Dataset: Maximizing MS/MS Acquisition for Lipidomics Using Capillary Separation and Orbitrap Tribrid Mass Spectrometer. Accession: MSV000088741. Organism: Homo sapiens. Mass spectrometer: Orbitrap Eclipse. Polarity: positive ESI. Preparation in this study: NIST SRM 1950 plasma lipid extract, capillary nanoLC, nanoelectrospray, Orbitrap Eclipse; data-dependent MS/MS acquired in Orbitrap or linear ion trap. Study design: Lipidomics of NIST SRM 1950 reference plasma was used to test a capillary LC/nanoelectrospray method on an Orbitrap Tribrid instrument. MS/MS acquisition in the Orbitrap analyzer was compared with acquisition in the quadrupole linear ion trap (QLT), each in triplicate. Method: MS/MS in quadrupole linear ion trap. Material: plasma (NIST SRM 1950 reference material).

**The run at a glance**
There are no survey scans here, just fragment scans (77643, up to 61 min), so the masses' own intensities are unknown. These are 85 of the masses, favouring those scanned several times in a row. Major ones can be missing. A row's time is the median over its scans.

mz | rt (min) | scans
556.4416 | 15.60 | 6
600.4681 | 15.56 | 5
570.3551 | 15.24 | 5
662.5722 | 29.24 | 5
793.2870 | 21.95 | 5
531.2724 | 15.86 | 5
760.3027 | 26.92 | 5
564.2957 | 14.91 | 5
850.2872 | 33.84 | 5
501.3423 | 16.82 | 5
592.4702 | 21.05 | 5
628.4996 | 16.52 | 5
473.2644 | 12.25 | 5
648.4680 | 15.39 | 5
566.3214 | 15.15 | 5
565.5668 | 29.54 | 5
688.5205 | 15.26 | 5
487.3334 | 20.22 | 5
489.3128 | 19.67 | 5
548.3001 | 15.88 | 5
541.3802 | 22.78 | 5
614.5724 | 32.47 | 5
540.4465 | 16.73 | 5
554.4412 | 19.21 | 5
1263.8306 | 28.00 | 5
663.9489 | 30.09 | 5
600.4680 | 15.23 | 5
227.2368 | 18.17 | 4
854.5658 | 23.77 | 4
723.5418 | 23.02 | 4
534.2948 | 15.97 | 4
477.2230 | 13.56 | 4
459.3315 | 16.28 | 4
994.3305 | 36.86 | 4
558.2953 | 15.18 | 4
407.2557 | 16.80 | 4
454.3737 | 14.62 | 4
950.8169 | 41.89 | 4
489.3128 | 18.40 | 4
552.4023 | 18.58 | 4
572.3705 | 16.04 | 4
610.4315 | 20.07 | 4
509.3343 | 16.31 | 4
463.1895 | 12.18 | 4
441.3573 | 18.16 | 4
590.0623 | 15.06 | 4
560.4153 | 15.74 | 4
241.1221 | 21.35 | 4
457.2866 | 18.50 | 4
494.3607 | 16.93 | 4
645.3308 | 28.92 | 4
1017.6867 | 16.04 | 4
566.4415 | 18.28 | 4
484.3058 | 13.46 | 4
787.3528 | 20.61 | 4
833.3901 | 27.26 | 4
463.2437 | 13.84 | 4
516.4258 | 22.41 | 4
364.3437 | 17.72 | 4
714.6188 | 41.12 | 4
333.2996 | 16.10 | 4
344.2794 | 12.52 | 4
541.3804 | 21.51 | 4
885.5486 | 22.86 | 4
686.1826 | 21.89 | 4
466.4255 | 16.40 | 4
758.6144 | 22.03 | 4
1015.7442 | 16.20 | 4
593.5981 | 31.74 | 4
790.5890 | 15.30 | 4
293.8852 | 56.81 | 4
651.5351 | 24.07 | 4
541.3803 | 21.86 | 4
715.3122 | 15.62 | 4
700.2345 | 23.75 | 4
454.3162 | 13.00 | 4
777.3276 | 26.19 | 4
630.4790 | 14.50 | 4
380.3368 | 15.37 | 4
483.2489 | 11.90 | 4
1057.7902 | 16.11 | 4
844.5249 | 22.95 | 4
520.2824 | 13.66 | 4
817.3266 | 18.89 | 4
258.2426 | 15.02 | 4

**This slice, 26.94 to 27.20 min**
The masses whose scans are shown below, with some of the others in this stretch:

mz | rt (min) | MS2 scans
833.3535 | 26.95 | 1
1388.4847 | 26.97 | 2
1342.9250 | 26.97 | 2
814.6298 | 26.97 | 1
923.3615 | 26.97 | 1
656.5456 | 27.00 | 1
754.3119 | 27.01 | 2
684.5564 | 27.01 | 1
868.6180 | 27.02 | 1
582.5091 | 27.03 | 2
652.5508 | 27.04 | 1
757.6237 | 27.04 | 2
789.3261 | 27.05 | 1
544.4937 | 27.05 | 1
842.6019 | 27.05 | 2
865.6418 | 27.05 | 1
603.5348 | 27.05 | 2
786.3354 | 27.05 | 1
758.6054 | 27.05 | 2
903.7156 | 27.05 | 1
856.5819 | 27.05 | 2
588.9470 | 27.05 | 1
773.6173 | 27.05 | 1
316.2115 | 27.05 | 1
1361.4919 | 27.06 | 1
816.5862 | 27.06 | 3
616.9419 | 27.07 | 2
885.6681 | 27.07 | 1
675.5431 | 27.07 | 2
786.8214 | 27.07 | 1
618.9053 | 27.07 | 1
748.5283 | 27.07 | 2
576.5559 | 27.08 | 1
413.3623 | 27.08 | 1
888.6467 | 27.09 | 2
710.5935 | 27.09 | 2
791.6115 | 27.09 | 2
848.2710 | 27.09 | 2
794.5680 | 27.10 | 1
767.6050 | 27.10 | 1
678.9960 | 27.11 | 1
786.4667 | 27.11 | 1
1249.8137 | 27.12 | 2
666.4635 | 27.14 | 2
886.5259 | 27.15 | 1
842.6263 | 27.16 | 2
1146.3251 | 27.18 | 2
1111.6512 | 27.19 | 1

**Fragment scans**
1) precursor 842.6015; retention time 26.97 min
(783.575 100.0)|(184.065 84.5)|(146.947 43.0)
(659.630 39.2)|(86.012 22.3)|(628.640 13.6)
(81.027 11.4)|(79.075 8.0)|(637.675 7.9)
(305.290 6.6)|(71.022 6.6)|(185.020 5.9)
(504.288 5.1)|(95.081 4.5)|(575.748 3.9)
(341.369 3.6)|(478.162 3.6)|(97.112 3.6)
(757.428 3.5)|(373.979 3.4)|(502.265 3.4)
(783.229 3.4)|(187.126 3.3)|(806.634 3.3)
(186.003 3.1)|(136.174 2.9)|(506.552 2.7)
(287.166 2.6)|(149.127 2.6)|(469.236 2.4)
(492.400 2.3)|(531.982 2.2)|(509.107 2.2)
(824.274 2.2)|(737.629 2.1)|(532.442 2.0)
Best ion formula, uncertain: C48H86NNaO7P+. This scan alone may not settle the call.

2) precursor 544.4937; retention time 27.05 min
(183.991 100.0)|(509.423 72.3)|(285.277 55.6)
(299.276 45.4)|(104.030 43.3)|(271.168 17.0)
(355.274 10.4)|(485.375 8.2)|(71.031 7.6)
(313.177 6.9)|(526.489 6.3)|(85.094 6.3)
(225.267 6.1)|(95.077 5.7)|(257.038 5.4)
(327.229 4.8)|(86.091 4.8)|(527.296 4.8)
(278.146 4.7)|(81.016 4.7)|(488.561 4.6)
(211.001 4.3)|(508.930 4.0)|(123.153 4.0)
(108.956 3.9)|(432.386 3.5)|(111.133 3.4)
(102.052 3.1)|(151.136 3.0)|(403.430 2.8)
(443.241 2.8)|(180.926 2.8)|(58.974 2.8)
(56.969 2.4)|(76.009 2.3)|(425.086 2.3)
Best ion formula, uncertain: C32H66NO5+. Some main peaks are unassigned, so the spectrum may be mixed.

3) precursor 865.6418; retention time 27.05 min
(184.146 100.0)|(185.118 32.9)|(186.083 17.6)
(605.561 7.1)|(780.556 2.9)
Best ion formula, uncertain: C49H90N2O8P+. Another ion of the same compound would help confirm this.

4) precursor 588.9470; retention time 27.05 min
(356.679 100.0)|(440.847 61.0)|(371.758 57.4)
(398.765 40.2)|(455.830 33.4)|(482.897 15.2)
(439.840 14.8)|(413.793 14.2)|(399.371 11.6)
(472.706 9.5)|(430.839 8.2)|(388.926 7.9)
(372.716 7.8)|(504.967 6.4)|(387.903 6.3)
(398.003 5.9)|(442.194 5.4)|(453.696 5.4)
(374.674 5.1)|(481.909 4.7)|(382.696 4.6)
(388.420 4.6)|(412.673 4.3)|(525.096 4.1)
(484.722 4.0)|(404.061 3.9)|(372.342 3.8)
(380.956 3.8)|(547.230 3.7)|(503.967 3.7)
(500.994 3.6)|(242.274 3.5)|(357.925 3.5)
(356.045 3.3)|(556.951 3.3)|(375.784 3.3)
Likely inorganic or metal-containing ion.

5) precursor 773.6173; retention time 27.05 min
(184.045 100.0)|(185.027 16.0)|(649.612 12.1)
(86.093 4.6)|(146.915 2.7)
Best ion formula, uncertain: C43H86N2O7P+.

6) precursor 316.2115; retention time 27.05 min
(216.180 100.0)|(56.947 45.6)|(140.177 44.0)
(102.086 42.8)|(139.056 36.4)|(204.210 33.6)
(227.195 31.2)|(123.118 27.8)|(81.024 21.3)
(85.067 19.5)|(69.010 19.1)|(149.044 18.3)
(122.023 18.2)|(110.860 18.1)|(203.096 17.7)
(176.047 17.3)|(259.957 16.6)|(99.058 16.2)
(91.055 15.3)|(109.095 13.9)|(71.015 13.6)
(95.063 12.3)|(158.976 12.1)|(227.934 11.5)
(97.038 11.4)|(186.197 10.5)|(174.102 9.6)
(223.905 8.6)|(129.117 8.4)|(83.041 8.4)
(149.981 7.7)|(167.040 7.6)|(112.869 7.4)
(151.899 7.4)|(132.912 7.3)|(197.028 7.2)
No confident match or formula.

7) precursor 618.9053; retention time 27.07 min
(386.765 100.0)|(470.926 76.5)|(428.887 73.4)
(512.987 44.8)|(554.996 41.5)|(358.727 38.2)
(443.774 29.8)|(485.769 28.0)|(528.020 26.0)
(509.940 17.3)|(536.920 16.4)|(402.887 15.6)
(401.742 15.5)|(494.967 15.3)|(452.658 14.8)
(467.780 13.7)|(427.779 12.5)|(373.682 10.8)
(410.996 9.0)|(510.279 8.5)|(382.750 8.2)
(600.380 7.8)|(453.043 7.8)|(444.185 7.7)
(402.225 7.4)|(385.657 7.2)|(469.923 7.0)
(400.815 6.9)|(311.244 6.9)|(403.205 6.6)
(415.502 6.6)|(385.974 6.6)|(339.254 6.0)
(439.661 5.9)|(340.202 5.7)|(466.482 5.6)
Likely inorganic or metal-containing ion.

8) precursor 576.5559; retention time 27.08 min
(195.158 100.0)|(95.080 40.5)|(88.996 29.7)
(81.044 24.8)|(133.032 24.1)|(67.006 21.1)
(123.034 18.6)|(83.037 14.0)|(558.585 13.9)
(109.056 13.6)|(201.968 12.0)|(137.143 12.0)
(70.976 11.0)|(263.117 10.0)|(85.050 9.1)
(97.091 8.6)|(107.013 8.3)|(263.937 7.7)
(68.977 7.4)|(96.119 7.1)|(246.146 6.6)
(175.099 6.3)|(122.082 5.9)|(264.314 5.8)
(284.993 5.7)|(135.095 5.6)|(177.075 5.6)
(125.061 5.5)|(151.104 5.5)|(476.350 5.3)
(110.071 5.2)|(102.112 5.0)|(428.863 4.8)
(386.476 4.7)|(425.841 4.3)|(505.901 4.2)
Not annotated.

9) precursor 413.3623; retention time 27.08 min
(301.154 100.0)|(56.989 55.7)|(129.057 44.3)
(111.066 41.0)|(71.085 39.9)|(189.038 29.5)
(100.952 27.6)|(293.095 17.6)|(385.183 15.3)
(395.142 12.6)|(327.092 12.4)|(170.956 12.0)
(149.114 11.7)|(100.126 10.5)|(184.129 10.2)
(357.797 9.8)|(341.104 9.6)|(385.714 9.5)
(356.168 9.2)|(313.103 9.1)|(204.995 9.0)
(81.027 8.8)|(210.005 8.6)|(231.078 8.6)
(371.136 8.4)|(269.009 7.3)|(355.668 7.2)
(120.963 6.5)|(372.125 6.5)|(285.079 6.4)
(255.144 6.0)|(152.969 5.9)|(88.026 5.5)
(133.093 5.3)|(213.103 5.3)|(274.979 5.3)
Unknown.

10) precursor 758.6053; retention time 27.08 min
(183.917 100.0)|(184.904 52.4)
Best ion formula, uncertain: C43H85NO7P+. Some main peaks are unassigned, so the spectrum may be mixed.

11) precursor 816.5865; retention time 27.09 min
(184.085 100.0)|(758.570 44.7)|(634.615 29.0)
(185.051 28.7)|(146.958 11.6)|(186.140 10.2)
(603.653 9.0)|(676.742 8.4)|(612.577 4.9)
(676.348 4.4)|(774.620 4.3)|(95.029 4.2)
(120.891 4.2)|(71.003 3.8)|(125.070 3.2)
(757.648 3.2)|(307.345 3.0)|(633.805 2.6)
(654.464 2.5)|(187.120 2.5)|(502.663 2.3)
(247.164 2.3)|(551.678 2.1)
A weak lead: PC O-38:5, C46H84NO7P, [M+Na]+. This scan alone may not settle the call.

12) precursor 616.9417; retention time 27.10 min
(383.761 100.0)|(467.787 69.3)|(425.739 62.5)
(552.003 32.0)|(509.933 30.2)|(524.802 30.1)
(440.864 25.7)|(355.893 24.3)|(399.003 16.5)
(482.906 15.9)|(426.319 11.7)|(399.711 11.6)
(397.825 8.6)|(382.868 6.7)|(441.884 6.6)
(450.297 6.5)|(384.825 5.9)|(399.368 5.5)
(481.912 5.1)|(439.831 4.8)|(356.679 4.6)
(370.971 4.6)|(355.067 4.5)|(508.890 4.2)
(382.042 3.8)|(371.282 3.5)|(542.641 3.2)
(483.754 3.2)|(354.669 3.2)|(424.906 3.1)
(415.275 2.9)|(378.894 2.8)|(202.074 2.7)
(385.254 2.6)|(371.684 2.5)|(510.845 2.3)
Likely inorganic or metal-containing ion.

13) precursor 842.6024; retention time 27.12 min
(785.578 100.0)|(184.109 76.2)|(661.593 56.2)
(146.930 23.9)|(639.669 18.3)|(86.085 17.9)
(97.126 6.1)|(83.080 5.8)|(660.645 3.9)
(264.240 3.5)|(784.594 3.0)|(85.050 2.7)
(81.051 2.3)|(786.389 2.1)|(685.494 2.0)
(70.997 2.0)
Ion C48H86NNaO7P+, likely [M+Na]+ of C48H86NO7P; structure open. This scan alone may not settle the call.
Fragment ions:
785.578: C46H83NaO6P+

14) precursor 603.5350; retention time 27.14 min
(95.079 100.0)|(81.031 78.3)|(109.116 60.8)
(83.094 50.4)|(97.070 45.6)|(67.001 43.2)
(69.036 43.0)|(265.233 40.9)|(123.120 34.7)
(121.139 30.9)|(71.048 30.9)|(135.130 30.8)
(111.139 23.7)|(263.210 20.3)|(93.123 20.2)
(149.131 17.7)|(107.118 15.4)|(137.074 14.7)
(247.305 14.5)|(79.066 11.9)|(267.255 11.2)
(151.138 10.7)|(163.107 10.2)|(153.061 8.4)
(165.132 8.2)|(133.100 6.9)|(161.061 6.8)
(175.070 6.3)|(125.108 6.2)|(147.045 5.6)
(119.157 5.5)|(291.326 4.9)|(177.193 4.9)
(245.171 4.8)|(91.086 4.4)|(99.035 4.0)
Best ion formula, uncertain: C39H71O4+.

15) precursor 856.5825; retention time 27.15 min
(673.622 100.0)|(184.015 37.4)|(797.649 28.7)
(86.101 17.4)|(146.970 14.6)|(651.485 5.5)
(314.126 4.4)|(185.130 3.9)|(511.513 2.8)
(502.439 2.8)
Probably PC 40:6, C48H84NO8P, as [M+Na]+. Another ion of the same compound would help confirm this.
Fragment ions:
651.485: C40H69NaO3P+
673.622: C46H82NaO+

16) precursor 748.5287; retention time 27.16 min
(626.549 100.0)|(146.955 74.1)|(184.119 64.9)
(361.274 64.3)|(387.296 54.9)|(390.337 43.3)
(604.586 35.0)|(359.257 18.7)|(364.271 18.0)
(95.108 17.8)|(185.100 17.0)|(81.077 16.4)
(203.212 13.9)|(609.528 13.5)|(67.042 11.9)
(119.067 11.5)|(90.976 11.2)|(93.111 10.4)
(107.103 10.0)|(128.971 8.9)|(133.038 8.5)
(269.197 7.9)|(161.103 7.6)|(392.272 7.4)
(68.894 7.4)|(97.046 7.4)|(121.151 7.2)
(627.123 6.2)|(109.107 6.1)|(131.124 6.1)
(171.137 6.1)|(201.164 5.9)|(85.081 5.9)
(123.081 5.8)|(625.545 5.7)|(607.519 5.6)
Best ion formula, uncertain: C43H75NO7P+.

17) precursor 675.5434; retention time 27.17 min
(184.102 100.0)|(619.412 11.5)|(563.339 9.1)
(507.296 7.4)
Best ion formula, uncertain: C37H76N2O6P+. This scan alone may not settle the call.

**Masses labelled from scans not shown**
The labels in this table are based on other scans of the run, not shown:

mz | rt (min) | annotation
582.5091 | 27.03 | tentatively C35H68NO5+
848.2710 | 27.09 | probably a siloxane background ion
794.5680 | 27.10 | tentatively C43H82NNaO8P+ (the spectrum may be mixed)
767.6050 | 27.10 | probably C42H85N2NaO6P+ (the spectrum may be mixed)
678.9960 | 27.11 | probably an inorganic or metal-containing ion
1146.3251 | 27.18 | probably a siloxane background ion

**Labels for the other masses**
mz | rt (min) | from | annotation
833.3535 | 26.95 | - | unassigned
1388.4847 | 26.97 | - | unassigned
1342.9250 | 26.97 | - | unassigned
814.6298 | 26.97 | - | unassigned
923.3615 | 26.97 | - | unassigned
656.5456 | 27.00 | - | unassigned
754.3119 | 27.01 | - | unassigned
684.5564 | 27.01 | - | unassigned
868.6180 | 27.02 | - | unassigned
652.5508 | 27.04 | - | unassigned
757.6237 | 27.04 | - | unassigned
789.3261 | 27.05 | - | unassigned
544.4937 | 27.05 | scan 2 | tentatively C32H66NO5+ (the spectrum may be mixed)
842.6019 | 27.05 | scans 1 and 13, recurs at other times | probably C48H86NO7P [M+Na]+ (perhaps background, or a peak's tail)
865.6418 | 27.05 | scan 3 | tentatively C49H90N2O8P+
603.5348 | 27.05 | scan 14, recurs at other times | tentatively C39H71O4+ (perhaps background, or a peak's tail)
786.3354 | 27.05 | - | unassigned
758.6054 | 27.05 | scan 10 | tentatively C43H85NO7P+ (the spectrum may be mixed)
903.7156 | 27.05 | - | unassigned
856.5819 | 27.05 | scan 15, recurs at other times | likely PC 40:6, C48H84NO8P [M+Na]+ (perhaps background, or a peak's tail)
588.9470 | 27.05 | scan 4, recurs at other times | probably an inorganic or metal-containing ion (perhaps background, or a peak's tail)
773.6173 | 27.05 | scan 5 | tentatively C43H86N2O7P+
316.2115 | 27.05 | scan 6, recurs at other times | unassigned (perhaps background, or a peak's tail)
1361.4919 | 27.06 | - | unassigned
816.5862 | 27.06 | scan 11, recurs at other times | tentatively PC O-38:5, C46H84NO7P [M+Na]+ (perhaps background, or a peak's tail)
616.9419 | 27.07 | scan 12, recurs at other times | probably an inorganic or metal-containing ion (perhaps background, or a peak's tail)
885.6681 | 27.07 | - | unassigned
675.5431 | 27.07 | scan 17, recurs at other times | tentatively C37H76N2O6P+ (perhaps background, or a peak's tail)
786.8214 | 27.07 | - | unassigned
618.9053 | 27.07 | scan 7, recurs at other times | probably an inorganic or metal-containing ion (perhaps background, or a peak's tail)
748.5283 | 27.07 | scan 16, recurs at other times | tentatively C43H75NO7P+ (perhaps background, or a peak's tail)
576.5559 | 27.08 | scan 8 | unassigned
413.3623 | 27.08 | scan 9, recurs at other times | unassigned (perhaps background, or a peak's tail)
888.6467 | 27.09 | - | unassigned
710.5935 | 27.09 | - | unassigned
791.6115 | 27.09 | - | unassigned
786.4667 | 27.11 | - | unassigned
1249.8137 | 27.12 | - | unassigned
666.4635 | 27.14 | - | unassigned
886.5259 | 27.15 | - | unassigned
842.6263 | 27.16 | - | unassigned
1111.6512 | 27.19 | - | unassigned